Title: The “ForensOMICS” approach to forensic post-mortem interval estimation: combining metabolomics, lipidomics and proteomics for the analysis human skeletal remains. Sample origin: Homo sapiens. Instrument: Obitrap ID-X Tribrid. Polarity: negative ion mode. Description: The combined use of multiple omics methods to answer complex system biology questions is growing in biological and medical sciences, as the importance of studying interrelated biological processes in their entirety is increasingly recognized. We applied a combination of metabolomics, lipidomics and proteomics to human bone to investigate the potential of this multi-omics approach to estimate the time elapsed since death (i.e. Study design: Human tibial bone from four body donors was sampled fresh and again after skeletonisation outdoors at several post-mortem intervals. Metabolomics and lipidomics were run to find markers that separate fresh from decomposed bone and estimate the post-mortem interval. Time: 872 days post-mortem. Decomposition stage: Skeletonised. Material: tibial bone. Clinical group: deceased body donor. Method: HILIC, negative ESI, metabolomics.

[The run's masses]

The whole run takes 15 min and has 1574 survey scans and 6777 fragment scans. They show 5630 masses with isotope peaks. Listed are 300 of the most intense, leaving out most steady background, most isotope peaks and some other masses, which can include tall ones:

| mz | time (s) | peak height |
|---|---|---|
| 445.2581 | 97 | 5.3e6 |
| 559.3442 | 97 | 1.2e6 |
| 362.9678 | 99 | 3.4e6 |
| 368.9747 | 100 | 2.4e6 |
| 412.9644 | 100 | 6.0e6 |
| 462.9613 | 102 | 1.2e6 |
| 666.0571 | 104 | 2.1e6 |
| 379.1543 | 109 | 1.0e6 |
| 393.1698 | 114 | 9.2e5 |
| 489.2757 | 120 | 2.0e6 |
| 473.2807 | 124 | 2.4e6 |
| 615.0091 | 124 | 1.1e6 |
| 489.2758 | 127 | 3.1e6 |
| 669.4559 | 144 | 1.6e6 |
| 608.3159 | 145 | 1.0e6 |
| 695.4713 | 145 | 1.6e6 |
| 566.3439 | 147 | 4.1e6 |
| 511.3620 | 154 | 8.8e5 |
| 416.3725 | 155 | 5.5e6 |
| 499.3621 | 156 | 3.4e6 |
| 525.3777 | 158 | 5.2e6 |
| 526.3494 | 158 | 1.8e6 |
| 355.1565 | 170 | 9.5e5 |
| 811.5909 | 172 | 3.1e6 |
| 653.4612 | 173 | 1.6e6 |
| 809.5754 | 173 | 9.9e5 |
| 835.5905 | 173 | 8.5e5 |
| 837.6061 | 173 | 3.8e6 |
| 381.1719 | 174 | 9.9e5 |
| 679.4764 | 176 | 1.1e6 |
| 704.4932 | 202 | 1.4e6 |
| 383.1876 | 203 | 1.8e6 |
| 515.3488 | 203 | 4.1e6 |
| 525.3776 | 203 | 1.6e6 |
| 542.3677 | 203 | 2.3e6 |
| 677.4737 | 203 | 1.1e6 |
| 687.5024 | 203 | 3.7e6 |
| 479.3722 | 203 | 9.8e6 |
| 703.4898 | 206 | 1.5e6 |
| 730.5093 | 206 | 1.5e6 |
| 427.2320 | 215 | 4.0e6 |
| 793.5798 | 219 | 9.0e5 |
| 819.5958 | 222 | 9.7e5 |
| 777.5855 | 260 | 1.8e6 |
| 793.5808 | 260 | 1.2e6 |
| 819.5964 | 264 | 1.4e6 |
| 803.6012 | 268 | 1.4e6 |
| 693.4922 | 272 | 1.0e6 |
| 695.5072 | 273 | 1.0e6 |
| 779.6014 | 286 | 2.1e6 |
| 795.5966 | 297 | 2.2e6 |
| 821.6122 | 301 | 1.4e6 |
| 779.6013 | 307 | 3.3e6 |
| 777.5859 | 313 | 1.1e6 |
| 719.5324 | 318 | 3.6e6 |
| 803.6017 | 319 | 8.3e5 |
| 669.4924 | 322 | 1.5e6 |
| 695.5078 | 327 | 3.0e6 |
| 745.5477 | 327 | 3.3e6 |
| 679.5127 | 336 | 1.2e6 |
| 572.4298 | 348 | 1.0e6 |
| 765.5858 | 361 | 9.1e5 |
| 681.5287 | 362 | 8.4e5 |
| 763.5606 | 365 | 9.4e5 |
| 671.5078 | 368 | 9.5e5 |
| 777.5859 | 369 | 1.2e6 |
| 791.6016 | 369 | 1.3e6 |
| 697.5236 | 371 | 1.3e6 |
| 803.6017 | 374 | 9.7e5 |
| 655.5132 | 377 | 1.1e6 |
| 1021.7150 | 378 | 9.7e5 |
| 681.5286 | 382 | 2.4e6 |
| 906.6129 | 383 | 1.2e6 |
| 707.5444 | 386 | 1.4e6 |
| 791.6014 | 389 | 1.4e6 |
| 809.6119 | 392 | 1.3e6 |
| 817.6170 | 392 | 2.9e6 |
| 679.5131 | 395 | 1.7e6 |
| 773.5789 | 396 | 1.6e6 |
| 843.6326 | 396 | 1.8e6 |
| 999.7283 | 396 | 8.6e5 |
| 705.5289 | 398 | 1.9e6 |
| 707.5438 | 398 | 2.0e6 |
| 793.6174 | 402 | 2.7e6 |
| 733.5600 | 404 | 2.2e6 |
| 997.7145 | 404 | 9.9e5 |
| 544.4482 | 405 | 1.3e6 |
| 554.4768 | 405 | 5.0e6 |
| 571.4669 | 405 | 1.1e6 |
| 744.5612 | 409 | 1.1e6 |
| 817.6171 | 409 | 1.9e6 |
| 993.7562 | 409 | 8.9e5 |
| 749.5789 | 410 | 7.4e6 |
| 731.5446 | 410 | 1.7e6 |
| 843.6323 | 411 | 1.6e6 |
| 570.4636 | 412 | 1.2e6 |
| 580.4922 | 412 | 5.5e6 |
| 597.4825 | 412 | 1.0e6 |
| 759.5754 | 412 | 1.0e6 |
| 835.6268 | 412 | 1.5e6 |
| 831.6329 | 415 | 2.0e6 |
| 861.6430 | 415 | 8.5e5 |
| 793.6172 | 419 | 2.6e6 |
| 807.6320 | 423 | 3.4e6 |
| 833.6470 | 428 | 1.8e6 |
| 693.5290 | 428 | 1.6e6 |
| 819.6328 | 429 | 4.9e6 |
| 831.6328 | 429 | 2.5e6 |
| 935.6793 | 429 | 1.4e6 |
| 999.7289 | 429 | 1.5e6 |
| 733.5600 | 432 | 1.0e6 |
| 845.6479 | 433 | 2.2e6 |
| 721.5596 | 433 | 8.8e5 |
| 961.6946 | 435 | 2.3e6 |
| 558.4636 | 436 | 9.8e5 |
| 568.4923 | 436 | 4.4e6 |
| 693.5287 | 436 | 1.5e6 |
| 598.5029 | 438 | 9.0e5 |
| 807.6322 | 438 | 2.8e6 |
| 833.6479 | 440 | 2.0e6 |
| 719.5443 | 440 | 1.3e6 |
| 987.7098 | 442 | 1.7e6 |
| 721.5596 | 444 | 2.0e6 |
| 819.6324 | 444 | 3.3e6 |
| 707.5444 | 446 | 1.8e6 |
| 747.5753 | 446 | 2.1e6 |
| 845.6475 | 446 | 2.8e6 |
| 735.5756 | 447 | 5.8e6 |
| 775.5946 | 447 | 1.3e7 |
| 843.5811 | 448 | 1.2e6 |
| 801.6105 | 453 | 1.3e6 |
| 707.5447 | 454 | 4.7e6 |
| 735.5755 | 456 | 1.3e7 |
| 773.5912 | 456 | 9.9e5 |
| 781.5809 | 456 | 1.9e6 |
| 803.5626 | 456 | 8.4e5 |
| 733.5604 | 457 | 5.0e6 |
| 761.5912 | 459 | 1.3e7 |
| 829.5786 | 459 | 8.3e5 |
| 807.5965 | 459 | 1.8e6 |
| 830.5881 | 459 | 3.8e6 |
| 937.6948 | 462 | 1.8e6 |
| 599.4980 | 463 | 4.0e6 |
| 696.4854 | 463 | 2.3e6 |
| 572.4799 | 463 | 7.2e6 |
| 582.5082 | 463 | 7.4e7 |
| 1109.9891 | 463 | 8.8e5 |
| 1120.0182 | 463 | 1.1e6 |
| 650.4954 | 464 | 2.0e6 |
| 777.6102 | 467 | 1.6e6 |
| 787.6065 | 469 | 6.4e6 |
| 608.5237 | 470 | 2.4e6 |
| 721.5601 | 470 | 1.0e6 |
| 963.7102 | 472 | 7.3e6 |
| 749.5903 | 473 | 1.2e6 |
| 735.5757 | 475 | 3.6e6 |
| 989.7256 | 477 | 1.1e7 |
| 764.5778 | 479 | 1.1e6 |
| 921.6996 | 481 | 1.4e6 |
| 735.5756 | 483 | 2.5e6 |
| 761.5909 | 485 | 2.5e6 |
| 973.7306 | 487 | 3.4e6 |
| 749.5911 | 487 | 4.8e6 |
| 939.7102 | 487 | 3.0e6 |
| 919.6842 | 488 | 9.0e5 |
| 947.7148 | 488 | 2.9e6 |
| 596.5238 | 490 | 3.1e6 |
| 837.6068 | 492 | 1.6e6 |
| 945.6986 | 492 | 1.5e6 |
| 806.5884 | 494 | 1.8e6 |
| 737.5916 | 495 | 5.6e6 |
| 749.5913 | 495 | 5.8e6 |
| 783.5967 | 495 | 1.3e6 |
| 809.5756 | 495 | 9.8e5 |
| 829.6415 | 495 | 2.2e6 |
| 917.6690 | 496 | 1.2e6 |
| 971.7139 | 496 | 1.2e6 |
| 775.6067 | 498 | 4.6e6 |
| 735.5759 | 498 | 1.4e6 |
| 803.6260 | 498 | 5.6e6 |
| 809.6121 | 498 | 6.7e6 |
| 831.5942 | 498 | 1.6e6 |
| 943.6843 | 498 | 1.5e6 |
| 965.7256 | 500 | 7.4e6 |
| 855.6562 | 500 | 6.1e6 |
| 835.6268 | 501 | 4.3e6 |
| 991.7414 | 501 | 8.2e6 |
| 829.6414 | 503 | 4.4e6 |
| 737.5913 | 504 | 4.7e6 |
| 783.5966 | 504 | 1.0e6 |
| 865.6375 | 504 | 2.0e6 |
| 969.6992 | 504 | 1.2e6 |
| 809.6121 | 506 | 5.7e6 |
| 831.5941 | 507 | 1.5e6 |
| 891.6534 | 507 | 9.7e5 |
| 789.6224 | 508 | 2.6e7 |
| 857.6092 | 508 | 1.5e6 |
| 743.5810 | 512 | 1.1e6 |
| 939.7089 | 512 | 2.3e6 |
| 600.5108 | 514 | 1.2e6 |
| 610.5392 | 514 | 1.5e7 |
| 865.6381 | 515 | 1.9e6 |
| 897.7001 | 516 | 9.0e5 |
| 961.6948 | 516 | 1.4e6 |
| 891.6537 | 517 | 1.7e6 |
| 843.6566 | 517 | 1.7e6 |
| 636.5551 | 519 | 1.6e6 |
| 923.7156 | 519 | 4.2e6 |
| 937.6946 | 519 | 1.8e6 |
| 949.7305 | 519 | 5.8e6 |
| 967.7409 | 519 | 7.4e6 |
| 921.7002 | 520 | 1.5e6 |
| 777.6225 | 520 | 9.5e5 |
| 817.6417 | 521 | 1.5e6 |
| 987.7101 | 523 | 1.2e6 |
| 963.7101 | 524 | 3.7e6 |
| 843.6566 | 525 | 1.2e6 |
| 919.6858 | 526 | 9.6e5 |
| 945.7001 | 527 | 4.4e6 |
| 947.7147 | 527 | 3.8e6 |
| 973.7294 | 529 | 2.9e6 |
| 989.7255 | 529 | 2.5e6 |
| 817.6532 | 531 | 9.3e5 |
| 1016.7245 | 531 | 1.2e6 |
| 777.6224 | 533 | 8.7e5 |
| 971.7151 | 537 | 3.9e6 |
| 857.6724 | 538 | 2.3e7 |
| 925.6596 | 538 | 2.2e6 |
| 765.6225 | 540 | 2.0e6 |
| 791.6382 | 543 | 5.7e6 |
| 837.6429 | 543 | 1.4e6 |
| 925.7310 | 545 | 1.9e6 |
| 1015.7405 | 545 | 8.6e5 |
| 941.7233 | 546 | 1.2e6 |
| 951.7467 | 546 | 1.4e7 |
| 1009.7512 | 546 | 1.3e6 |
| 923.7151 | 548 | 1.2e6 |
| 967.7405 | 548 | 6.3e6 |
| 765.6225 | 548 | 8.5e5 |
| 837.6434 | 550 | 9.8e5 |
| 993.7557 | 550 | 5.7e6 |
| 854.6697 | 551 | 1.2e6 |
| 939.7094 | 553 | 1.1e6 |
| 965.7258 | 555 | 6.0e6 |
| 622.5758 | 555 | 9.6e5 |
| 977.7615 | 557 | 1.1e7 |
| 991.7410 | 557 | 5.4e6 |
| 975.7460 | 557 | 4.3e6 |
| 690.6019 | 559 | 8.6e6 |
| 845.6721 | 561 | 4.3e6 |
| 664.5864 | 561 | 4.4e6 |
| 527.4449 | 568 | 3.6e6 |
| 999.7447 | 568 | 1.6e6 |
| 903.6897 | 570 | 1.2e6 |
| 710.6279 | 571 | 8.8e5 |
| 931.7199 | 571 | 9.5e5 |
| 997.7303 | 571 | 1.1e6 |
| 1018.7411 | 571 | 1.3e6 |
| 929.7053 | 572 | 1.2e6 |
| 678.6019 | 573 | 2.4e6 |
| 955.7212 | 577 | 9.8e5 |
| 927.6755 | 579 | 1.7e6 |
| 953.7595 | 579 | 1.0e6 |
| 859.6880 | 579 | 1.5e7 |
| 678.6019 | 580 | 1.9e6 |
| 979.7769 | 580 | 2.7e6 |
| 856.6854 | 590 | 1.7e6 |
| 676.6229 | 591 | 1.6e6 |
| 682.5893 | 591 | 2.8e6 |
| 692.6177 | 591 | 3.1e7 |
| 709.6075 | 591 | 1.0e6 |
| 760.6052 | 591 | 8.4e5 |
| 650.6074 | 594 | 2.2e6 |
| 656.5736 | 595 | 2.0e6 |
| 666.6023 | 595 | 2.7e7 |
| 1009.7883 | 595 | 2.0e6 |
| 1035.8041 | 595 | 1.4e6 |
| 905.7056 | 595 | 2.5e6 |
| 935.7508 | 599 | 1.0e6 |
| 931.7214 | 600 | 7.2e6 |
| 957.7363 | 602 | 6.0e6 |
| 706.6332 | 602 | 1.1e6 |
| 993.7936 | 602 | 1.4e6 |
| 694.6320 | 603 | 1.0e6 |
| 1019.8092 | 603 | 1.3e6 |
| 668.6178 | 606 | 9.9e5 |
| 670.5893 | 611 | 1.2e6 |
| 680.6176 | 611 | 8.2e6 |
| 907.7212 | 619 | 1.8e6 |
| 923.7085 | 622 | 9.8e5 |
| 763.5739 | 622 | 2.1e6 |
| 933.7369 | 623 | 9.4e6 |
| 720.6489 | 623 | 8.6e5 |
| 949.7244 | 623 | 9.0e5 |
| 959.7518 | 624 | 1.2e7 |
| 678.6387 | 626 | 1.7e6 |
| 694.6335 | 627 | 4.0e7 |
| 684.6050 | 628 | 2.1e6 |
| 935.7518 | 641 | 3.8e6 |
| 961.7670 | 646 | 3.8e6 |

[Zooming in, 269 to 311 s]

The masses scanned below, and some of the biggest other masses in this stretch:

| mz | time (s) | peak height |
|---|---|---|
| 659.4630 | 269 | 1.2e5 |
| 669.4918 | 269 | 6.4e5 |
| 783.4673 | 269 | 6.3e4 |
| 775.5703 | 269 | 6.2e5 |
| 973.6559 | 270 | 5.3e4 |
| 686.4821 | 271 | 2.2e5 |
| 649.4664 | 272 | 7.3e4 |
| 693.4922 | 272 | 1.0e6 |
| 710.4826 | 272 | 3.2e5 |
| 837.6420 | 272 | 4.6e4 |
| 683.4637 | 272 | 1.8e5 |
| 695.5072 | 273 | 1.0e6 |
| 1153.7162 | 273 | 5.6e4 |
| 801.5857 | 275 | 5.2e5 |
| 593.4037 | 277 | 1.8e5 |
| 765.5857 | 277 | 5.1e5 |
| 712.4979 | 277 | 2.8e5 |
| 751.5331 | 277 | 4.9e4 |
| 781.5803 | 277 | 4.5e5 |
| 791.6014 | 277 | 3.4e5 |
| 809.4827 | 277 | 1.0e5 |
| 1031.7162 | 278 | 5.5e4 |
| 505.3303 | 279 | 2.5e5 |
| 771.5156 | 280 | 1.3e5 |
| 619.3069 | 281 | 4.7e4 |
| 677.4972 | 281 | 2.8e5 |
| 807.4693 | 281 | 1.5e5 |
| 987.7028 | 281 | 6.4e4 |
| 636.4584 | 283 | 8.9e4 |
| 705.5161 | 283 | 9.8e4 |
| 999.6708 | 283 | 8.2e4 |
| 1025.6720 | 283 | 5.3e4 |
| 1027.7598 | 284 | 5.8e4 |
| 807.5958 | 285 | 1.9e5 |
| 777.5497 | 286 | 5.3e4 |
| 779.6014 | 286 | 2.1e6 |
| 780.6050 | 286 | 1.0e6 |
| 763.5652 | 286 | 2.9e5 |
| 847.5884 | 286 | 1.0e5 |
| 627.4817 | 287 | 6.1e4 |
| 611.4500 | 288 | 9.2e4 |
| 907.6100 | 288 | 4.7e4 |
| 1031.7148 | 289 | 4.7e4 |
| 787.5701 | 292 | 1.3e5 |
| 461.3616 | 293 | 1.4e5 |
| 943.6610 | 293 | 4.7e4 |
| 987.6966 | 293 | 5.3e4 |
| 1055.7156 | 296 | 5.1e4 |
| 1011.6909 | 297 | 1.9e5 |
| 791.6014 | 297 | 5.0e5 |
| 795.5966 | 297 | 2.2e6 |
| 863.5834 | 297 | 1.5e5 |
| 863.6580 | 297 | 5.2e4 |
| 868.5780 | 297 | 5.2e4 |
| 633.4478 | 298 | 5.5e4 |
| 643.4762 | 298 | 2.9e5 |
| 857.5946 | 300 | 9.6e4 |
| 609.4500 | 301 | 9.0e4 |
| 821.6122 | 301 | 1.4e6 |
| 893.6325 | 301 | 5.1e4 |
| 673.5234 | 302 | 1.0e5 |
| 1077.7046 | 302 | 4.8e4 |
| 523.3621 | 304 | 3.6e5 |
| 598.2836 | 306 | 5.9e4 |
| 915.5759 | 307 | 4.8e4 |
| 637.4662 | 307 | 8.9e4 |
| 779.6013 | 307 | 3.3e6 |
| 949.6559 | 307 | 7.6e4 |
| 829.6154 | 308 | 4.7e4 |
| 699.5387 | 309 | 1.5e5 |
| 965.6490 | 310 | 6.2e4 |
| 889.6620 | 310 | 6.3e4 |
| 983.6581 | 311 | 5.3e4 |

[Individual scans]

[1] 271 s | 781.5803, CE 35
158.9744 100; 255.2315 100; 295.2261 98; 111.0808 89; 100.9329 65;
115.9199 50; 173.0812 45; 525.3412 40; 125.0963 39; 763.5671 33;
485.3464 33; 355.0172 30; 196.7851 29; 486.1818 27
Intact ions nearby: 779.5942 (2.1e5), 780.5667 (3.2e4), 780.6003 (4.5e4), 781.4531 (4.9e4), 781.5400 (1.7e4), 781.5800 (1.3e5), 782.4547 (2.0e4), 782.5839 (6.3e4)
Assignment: Tentative composition C45H81O10-. Estimated probability 0.67.
Annotated peaks: 111.0808 C7H11O-; 125.0963 C8H13O-; 173.0812 C8H13O4-; 255.2315 C16H31O2-; 295.2261 C18H31O3-; 485.3464 C27H49O7-; 525.3412 C29H49O8-; 763.5671 C45H79O9- (loss of H2O)

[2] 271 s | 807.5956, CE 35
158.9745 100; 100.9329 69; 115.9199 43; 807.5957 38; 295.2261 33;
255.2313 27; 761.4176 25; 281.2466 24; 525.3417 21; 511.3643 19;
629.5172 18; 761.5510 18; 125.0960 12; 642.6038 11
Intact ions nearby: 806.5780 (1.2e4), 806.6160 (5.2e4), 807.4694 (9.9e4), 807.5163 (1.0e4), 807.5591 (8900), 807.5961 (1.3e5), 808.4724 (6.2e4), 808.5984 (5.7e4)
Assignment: Tentative composition C47H83O10-. Another ion of the same compound would help confirm this. Much of the strong signal is not assigned to this ion.

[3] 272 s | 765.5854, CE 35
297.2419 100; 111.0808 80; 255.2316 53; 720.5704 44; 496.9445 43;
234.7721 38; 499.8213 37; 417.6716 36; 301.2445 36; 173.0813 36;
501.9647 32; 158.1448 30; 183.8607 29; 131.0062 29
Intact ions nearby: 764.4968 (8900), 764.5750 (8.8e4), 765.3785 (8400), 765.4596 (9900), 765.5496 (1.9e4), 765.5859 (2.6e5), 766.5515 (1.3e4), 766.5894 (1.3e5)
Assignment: Tentative composition C45H81O9-. This scan alone may not settle the call. Much of the strong signal is not assigned to this ion.

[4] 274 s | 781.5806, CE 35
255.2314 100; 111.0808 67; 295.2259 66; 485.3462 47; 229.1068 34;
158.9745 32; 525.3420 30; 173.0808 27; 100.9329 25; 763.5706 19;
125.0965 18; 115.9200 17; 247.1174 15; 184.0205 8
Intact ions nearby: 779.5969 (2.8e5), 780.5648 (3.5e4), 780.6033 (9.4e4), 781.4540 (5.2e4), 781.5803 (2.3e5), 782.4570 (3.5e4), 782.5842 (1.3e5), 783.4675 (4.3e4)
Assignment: Tentative composition C45H81O10-. Estimated probability 0.67.
Annotated peaks: 111.0808 C7H11O-; 125.0965 C8H13O-; 173.0808 C8H13O4-; 229.1068 C11H17O5-; 247.1174 C11H19O6-; 255.2314 C16H31O2-; 295.2259 C18H31O3-; 485.3462 C27H49O7-; 525.3420 C29H49O8-; 763.5706 C45H79O9- (loss of H2O)

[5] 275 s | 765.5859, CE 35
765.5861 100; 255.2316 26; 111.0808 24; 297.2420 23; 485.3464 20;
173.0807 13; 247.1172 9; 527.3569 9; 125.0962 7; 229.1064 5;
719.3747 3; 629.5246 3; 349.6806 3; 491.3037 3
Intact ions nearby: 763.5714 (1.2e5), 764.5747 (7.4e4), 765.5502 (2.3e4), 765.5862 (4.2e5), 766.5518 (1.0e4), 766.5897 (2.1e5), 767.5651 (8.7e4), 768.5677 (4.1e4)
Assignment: Ion C45H81O9-, likely [M-H]- of C45H82O9; structure open. Estimated probability 0.84.
Annotated peaks: 111.0808 C7H11O-; 125.0962 C8H13O-; 173.0807 C8H13O4-; 229.1064 C11H17O5-; 247.1172 C11H19O6-; 255.2316 C16H31O2-; 297.2420 C18H33O3-; 485.3464 C27H49O7-; 527.3569 C29H51O8-; 629.5246 C44H69O2-; 765.5861 precursor

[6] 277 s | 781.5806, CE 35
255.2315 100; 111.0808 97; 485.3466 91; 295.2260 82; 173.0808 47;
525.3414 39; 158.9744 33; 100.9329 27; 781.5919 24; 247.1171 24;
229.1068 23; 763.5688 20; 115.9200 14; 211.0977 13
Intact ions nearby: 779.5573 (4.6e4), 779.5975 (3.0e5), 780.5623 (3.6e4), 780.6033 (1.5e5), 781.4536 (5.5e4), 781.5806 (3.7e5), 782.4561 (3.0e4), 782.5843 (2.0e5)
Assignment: Tentative composition C45H81O10-. Estimated probability 0.67.
Annotated peaks: 111.0808 C7H11O-; 173.0808 C8H13O4-; 211.0977 C11H15O4-; 229.1068 C11H17O5-; 247.1171 C11H19O6-; 255.2315 C16H31O2-; 295.2260 C18H31O3-; 485.3466 C27H49O7-; 525.3414 C29H49O8-; 763.5688 C45H79O9- (loss of H2O)

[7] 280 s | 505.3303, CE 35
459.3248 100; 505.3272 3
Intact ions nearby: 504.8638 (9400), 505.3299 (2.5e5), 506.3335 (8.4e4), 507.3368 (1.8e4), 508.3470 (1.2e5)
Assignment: Composition C33H45O4-; not identified further. This scan alone may not settle the call. Estimated probability 0.94.
Annotated peaks: 459.3248 C32H43O2- (loss of CH2O2); 505.3272 precursor

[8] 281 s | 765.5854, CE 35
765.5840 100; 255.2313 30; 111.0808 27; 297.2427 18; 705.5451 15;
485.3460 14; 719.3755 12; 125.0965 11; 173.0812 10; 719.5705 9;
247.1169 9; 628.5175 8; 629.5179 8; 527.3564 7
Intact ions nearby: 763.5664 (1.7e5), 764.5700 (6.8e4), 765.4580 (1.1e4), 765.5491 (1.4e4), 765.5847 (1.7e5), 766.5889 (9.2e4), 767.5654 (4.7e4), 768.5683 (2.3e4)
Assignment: Ion C45H81O9-, likely [M-H]- of C45H82O9; structure open. Estimated probability 0.82.
Annotated peaks: 111.0808 C7H11O-; 125.0965 C8H13O-; 173.0812 C8H13O4-; 247.1169 C11H19O6-; 255.2313 C16H31O2-; 297.2427 C18H33O3-; 485.3460 C27H49O7-; 527.3564 C29H51O8-; 629.5179 C40H69O5-; 765.5840 precursor

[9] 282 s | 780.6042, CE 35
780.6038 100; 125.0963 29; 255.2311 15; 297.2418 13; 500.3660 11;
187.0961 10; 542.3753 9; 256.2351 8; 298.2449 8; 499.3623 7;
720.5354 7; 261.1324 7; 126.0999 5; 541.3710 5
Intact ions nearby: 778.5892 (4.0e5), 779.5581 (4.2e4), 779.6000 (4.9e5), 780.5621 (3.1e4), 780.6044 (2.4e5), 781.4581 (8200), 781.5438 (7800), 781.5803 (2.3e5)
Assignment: Ion C46H83O9-, likely [M-H]- of C46H84O9; structure open. The selected precursor is its M+1 isotope peak. Estimated probability 0.91.

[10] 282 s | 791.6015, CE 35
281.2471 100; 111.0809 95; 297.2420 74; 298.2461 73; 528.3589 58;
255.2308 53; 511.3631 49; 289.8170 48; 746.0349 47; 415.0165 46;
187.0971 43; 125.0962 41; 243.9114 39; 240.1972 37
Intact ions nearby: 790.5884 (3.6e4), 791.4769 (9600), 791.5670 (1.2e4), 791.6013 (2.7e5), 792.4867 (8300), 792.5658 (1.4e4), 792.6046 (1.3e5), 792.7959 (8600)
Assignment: Tentative composition C47H83O9-. This scan alone may not settle the call. Estimated probability 0.76.
Annotated peaks: 111.0809 C7H11O-; 125.0962 C8H13O-; 187.0971 C9H15O4-; 255.2308 C16H31O2-; 281.2471 C18H33O2-; 297.2420 C18H33O3-; 511.3631 C29H51O7-

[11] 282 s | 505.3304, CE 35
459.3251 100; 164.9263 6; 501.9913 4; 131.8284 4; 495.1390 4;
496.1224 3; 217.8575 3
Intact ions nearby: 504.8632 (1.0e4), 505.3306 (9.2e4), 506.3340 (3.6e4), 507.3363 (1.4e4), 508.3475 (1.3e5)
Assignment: Composition C33H45O4-; not identified further. This scan alone may not settle the call. Estimated probability 0.94.
Annotated peaks: 459.3251 C32H43O2- (loss of CH2O2)

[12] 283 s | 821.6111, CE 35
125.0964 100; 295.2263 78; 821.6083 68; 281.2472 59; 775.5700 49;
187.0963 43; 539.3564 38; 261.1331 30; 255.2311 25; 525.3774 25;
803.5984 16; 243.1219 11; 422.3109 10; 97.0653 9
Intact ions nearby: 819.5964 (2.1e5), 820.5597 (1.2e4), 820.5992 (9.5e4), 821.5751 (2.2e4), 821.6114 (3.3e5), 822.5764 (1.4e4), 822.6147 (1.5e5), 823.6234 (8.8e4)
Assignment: Composition C48H85O10-; not identified further. Estimated probability 0.91.
Annotated peaks: 97.0653 C6H9O-; 125.0964 C8H13O-; 187.0963 C9H15O4-; 243.1219 C12H19O5-; 255.2311 C16H31O2-; 261.1331 C12H21O6-; 281.2472 C18H33O2-; 295.2263 C18H31O3-; 525.3774 C30H53O7-; 539.3564 C30H51O8-; 775.5700 C46H79O9- (loss of C2H6O); 803.5984 C48H83O9- (loss of H2O); 821.6083 precursor

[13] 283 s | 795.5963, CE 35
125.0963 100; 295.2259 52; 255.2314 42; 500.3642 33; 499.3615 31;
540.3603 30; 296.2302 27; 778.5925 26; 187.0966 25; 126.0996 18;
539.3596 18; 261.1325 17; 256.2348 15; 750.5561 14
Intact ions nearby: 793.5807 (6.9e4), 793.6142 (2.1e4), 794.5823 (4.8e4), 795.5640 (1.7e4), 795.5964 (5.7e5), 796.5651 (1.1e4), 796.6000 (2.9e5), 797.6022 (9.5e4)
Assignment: Ion C46H83O10-, likely [M-H]- of C46H84O10; structure open. Estimated probability 0.87.
Annotated peaks: 125.0963 C8H13O-; 187.0966 C9H15O4-; 255.2314 C16H31O2-; 261.1325 C12H21O6-; 295.2259 C18H31O3-; 499.3615 C28H51O7-; 539.3596 C30H51O8-

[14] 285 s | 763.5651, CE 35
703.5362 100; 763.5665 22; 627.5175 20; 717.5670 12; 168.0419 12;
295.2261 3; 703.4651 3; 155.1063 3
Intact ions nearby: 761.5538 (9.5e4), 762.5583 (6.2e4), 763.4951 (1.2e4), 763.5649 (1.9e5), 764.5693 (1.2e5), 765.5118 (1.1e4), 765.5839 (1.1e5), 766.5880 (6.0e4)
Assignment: A weak lead: SM 34:1;O3, C39H79N2O7P, [M+HCOO]-. This scan alone may not settle the call. Estimated probability 0.69.
Annotated peaks: 168.0419 C4H11NO4P-; 703.5362 C38H76N2O7P- (loss of C2H4O2); 763.5665 precursor

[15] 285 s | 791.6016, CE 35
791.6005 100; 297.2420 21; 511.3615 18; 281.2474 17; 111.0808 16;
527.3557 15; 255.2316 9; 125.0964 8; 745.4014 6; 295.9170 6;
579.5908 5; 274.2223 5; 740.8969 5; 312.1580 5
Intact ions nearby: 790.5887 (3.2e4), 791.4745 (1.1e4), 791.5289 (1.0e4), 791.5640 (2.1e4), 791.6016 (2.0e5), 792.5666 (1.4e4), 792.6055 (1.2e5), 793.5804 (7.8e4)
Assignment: Tentative composition C47H83O9-. This scan alone may not settle the call. Estimated probability 0.76.
Annotated peaks: 111.0808 C7H11O-; 125.0964 C8H13O-; 255.2316 C16H31O2-; 281.2474 C18H33O2-; 297.2420 C18H33O3-; 511.3615 C29H51O7-; 527.3557 C29H51O8-; 579.5908 C42H75-; 791.6005 precursor

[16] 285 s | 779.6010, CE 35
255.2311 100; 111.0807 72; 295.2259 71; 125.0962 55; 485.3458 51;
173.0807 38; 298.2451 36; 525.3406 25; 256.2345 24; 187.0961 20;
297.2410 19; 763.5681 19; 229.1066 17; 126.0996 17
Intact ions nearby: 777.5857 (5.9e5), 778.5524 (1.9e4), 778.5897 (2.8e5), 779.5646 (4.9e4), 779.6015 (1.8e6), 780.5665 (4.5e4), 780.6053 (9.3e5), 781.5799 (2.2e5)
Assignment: Ion C46H83O9-, likely [M-H]- of C46H84O9; structure open. This scan alone may not settle the call. Estimated probability 0.91.
Annotated peaks: 111.0807 C7H11O-; 125.0962 C8H13O-; 173.0807 C8H13O4-; 187.0961 C9H15O4-; 229.1066 C11H17O5-; 255.2311 C16H31O2-; 295.2259 C18H31O3-; 297.2410 C18H33O3-; 485.3458 C27H49O7-; 525.3406 C29H49O8-; 763.5681 C45H79O9- (loss of CH4)

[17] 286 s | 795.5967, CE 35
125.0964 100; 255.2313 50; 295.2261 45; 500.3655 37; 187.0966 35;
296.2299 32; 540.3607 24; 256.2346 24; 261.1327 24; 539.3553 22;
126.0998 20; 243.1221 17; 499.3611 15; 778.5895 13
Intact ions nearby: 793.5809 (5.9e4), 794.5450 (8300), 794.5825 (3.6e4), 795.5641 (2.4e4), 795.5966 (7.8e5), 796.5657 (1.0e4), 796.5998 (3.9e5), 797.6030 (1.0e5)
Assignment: Ion C46H83O10-, likely [M-H]- of C46H84O10; structure open. Estimated probability 0.87.
Annotated peaks: 125.0964 C8H13O-; 187.0966 C9H15O4-; 243.1221 C12H19O5-; 255.2313 C16H31O2-; 261.1327 C12H21O6-; 295.2261 C18H31O3-; 499.3611 C28H51O7-; 539.3553 C30H51O8-

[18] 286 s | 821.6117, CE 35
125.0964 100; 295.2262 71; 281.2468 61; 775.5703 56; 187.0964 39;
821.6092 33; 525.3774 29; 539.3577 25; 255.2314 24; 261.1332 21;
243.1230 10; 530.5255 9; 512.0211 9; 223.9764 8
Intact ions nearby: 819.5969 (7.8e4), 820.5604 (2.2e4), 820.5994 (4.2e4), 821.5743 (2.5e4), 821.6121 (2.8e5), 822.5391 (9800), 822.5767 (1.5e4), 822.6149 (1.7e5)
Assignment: Composition C48H85O10-; not identified further. Estimated probability 0.91.
Annotated peaks: 125.0964 C8H13O-; 187.0964 C9H15O4-; 243.1230 C12H19O5-; 255.2314 C16H31O2-; 261.1332 C12H21O6-; 281.2468 C18H33O2-; 295.2262 C18H31O3-; 525.3774 C30H53O7-; 539.3577 C30H51O8-; 775.5703 C46H79O9- (loss of C2H6O); 821.6092 precursor

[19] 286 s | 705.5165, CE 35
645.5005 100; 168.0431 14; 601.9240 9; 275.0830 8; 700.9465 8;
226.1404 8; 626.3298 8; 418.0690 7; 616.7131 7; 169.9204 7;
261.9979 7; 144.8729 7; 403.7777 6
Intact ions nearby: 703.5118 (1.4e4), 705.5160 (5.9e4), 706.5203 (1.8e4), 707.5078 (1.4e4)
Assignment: SM 31:1;O2, C36H73N2O6P, [M+HCOO]-; sphingomyelin by its class-specific fragments.
Annotated peaks: 168.0431 C4H11NO4P-

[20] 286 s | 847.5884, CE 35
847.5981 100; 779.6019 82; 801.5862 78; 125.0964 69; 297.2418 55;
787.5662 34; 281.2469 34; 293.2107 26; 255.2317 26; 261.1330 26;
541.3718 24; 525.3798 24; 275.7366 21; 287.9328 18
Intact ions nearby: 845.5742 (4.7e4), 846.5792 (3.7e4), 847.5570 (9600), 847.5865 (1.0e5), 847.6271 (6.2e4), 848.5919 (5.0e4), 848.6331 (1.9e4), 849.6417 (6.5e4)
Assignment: Precursor loses CH2O2 to 801.5862, C2H4O2 to 787.5662.

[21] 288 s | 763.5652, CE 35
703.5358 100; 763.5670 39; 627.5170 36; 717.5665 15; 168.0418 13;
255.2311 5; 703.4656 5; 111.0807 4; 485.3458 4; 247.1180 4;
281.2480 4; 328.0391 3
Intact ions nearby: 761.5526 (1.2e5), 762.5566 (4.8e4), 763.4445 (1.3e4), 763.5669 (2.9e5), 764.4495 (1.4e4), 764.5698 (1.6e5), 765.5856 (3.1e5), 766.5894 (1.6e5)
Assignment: A weak lead: SM 34:1;O3, C39H79N2O7P, [M+HCOO]-. This scan alone may not settle the call. Estimated probability 0.70.
Annotated peaks: 111.0807 C7H11O-; 168.0418 C4H11NO4P-; 247.1180 C11H19O6-; 255.2311 C16H31O2-; 703.5358 C38H76N2O7P- (loss of C2H4O2)

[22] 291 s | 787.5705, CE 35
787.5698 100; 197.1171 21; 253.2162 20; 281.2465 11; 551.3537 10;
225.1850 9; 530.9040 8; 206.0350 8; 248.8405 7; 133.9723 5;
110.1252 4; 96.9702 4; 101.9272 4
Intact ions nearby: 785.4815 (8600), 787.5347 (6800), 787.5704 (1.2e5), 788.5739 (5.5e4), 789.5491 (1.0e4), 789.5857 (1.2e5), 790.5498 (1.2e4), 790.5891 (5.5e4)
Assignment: Ion C45H80NaO9-, likely [M+Na-2H]- of C45H82O9; structure open. Another ion of the same compound would help confirm this. Estimated probability 0.81.
Annotated peaks: 197.1171 C11H17O3-; 225.1850 C14H25O2-; 787.5698 precursor

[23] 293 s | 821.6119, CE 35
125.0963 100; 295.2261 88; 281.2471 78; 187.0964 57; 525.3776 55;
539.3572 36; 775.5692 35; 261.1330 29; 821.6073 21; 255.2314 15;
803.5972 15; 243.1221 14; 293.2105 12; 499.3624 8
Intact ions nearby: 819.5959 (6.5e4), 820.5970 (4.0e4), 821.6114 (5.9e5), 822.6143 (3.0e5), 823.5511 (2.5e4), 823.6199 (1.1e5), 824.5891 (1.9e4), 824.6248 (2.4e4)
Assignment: Composition C48H85O10-; not identified further. Estimated probability 0.91.
Annotated peaks: 125.0963 C8H13O-; 187.0964 C9H15O4-; 243.1221 C12H19O5-; 255.2314 C16H31O2-; 261.1330 C12H21O6-; 281.2471 C18H33O2-; 293.2105 C18H29O3-; 295.2261 C18H31O3-; 499.3624 C28H51O7-; 525.3776 C30H53O7-; 539.3572 C30H51O8-; 775.5692 C46H79O9- (loss of C2H6O); 803.5972 C48H83O9- (loss of H2O); 821.6073 precursor

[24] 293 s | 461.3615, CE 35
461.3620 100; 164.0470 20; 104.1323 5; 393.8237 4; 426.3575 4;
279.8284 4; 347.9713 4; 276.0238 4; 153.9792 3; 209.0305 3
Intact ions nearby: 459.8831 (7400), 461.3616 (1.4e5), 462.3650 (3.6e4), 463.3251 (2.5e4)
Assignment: Tentative composition C29H49O4-. This scan alone may not settle the call.

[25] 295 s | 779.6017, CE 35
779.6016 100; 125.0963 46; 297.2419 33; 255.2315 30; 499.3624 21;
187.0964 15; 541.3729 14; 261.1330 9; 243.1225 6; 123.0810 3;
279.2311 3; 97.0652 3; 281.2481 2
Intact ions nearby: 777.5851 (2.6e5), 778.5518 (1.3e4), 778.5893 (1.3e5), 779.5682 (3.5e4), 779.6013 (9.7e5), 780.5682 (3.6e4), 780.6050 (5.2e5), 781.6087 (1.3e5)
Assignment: Ion C46H83O9-, likely [M-H]- of C46H84O9; structure open. Estimated probability 0.98.
Annotated peaks: 97.0652 C6H9O-; 123.0810 C8H11O-; 125.0963 C8H13O-; 187.0964 C9H15O4-; 243.1225 C12H19O5-; 255.2315 C16H31O2-; 261.1330 C12H21O6-; 279.2311 C18H31O2-; 281.2481 C18H33O2-; 297.2419 C18H33O3-; 499.3624 C28H51O7-; 541.3729 C30H53O8-; 779.6016 precursor

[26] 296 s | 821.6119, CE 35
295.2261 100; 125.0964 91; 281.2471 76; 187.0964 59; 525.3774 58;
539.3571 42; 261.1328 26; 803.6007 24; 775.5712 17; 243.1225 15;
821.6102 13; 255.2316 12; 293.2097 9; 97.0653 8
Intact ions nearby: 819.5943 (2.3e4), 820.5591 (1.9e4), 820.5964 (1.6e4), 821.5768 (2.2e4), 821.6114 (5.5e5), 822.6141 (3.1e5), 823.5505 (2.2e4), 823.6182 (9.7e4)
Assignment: Composition C48H85O10-; not identified further. Estimated probability 0.91.
Annotated peaks: 97.0653 C6H9O-; 125.0964 C8H13O-; 187.0964 C9H15O4-; 243.1225 C12H19O5-; 255.2316 C16H31O2-; 261.1328 C12H21O6-; 281.2471 C18H33O2-; 293.2097 C18H29O3-; 295.2261 C18H31O3-; 525.3774 C30H53O7-; 539.3571 C30H51O8-; 775.5712 C46H79O9- (loss of C2H6O); 803.6007 C48H83O9- (loss of H2O); 821.6102 precursor

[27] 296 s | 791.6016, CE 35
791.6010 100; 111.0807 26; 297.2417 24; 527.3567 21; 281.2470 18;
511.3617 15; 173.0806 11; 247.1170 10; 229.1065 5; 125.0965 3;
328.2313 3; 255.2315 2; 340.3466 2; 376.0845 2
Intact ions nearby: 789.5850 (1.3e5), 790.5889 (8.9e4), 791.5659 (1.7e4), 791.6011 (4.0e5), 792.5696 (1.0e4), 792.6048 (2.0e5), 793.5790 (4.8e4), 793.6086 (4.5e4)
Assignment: Tentative composition C47H83O9-. Estimated probability 0.77.
Annotated peaks: 111.0807 C7H11O-; 125.0965 C8H13O-; 173.0806 C8H13O4-; 229.1065 C11H17O5-; 247.1170 C11H19O6-; 255.2315 C16H31O2-; 281.2470 C18H33O2-; 297.2417 C18H33O3-; 511.3617 C29H51O7-; 527.3567 C29H51O8-; 791.6010 precursor

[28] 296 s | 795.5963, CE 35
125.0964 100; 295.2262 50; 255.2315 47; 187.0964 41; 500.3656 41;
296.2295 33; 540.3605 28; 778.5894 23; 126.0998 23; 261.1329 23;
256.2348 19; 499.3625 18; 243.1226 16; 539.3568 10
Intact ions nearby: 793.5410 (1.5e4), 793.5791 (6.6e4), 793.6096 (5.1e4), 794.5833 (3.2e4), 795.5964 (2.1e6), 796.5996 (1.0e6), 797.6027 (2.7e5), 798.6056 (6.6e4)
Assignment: Ion C46H83O10-, likely [M-H]- of C46H84O10; structure open. Estimated probability 0.88.
Annotated peaks: 125.0964 C8H13O-; 187.0964 C9H15O4-; 243.1226 C12H19O5-; 255.2315 C16H31O2-; 261.1329 C12H21O6-; 295.2262 C18H31O3-; 499.3625 C28H51O7-; 539.3568 C30H51O8-

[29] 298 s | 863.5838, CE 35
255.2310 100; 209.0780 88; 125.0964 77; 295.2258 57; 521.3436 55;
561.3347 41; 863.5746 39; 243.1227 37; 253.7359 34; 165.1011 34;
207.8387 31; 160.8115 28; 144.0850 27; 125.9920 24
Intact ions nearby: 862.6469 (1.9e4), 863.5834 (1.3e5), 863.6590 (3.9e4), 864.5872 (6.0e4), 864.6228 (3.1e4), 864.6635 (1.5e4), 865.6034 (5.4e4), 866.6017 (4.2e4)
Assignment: This mass peaks at the same time as that of scan 13, and together they fit one molecule, C46H84O10, as [M-H]- there and [M-H+HCOONa]- here. That would make the ion C47H84NaO12-.
Annotated peaks: 125.0964 C8H13O-; 209.0780 C9H14NaO4-; 255.2310 C16H31O2-; 561.3347 C30H50NaO8-; 863.5746 precursor

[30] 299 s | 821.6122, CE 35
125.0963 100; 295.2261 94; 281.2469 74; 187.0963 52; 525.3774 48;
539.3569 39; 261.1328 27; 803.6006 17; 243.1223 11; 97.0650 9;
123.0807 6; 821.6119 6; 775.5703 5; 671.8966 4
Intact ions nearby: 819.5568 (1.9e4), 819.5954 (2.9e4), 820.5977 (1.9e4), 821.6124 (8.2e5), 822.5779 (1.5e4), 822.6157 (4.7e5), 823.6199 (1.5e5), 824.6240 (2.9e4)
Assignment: Composition C48H85O10-; not identified further. Estimated probability 0.91.
Annotated peaks: 97.0650 C6H9O-; 123.0807 C8H11O-; 125.0963 C8H13O-; 187.0963 C9H15O4-; 243.1223 C12H19O5-; 261.1328 C12H21O6-; 281.2469 C18H33O2-; 295.2261 C18H31O3-; 525.3774 C30H53O7-; 539.3569 C30H51O8-; 775.5703 C46H79O9- (loss of C2H6O); 803.6006 C48H83O9- (loss of H2O); 821.6119 precursor

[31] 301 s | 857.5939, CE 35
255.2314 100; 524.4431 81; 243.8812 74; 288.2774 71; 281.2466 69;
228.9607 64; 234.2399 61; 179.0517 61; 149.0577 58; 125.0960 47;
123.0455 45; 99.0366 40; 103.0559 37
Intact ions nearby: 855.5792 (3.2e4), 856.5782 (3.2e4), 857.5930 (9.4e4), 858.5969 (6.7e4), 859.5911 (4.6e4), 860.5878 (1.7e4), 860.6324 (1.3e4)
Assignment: Tentative composition C48H86ClO10-. Another ion of the same compound would help confirm this.

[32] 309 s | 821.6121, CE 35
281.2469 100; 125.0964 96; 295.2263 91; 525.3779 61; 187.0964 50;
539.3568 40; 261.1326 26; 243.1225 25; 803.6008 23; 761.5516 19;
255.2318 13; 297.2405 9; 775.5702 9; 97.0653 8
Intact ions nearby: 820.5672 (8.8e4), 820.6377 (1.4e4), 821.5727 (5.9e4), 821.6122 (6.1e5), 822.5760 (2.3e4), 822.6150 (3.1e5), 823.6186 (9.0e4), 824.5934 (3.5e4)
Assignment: Composition C48H85O10-; not identified further. Estimated probability 0.91.
Annotated peaks: 97.0653 C6H9O-; 125.0964 C8H13O-; 187.0964 C9H15O4-; 243.1225 C12H19O5-; 255.2318 C16H31O2-; 261.1326 C12H21O6-; 281.2469 C18H33O2-; 295.2263 C18H31O3-; 297.2405 C18H33O3-; 525.3779 C30H53O7-; 539.3568 C30H51O8-; 761.5516 C45H77O9- (loss of C3H8O); 775.5702 C46H79O9- (loss of C2H6O); 803.6008 C48H83O9- (loss of H2O)

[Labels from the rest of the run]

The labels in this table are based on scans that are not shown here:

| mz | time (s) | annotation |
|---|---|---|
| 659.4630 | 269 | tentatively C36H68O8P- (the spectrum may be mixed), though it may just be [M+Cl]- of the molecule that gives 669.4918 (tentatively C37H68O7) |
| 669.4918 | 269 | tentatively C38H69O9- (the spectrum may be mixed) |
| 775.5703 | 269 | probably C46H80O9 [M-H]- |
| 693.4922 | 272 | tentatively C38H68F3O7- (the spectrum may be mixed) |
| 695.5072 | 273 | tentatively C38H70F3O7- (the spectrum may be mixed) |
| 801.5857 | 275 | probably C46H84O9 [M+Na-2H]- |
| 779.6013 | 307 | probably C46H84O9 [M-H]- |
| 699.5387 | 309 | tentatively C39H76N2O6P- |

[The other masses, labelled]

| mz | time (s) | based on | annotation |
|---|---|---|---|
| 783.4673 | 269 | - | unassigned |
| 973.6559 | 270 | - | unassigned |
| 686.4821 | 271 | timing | probably [M+NO3]- of the molecule that gives 669.4918 (tentatively C37H68O7) |
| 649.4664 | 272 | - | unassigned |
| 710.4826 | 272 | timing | probably [M+NO3]- of the molecule that gives 693.4922 (tentatively C37H67F3O5) |
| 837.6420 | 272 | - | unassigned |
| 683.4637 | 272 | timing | probably [M+Cl]- of the molecule that gives 693.4922 (tentatively C37H67F3O5) |
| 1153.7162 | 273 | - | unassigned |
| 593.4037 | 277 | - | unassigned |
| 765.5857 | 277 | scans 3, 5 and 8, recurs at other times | probably C45H82O9 [M-H]- (perhaps background, or a peak's tail) |
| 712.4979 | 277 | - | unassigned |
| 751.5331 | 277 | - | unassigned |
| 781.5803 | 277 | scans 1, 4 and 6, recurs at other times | tentatively C45H81O10- (perhaps background, or a peak's tail) |
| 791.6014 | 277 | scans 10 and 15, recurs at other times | tentatively C47H83O9- (perhaps background, or a peak's tail) |
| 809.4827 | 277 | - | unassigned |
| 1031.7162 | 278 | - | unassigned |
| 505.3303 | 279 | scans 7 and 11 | probably C33H45O4- |
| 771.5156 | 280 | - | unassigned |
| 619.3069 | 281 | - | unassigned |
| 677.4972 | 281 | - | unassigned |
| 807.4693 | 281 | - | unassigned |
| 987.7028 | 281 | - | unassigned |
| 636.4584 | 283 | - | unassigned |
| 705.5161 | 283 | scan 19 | SM 31:1;O2, C36H73N2O6P [M+HCOO]- |
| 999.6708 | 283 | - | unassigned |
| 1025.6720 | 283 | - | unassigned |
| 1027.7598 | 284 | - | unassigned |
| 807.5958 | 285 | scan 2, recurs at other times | tentatively C47H83O10- (the spectrum may be mixed) (perhaps background, or a peak's tail) |
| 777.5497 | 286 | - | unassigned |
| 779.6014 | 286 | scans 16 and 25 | probably C46H84O9 [M-H]- |
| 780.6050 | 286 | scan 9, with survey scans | probably an isotope peak of 779.6014 |
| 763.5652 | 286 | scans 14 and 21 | tentatively SM 34:1;O3, C39H79N2O7P [M+HCOO]- |
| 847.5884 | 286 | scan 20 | unassigned |
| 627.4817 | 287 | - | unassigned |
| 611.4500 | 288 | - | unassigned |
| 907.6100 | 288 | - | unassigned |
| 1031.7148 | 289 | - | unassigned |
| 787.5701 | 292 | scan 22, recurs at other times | probably C45H82O9 [M+Na-2H]- (perhaps background, or a peak's tail) |
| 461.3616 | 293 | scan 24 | tentatively C29H49O4- |
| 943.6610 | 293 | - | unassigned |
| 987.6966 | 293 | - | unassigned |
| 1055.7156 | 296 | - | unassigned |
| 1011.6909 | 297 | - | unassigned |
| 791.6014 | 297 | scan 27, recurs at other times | tentatively C47H83O9- (perhaps background, or a peak's tail) |
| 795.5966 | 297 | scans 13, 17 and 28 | probably C46H84O10 [M-H]- |
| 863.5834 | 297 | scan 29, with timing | probably [M-H+HCOONa]- of the molecule that gives 795.5966 (C46H84O10) |
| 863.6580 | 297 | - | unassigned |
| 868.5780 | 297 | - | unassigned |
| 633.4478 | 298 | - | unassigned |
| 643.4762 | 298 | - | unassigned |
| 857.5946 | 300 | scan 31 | tentatively C48H86ClO10- |
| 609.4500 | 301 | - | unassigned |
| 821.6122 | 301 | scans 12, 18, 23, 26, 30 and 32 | C48H85O10- |
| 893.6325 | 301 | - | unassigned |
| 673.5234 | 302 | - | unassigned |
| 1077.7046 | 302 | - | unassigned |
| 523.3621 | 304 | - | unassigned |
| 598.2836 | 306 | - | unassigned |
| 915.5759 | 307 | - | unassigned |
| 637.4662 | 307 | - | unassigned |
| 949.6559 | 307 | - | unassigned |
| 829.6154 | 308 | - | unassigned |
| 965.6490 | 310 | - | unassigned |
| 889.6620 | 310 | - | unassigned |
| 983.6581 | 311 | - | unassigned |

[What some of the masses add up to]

- At 269 s, 2 masses probably come from one molecule, C37H68O7: 669.4918 [M+HCOO]- and 686.4821 [M+NO3]-.
- At 272 s, 3 masses probably come from one molecule, C37H67F3O5: 693.4922 [M+HCOO]-, 683.4637 [M+Cl]- and 710.4826 [M+NO3]-.
- At 297 s, 2 masses probably come from one molecule, C46H84O10: 795.5966 [M-H]- and 863.5834 [M-H+HCOONa]-.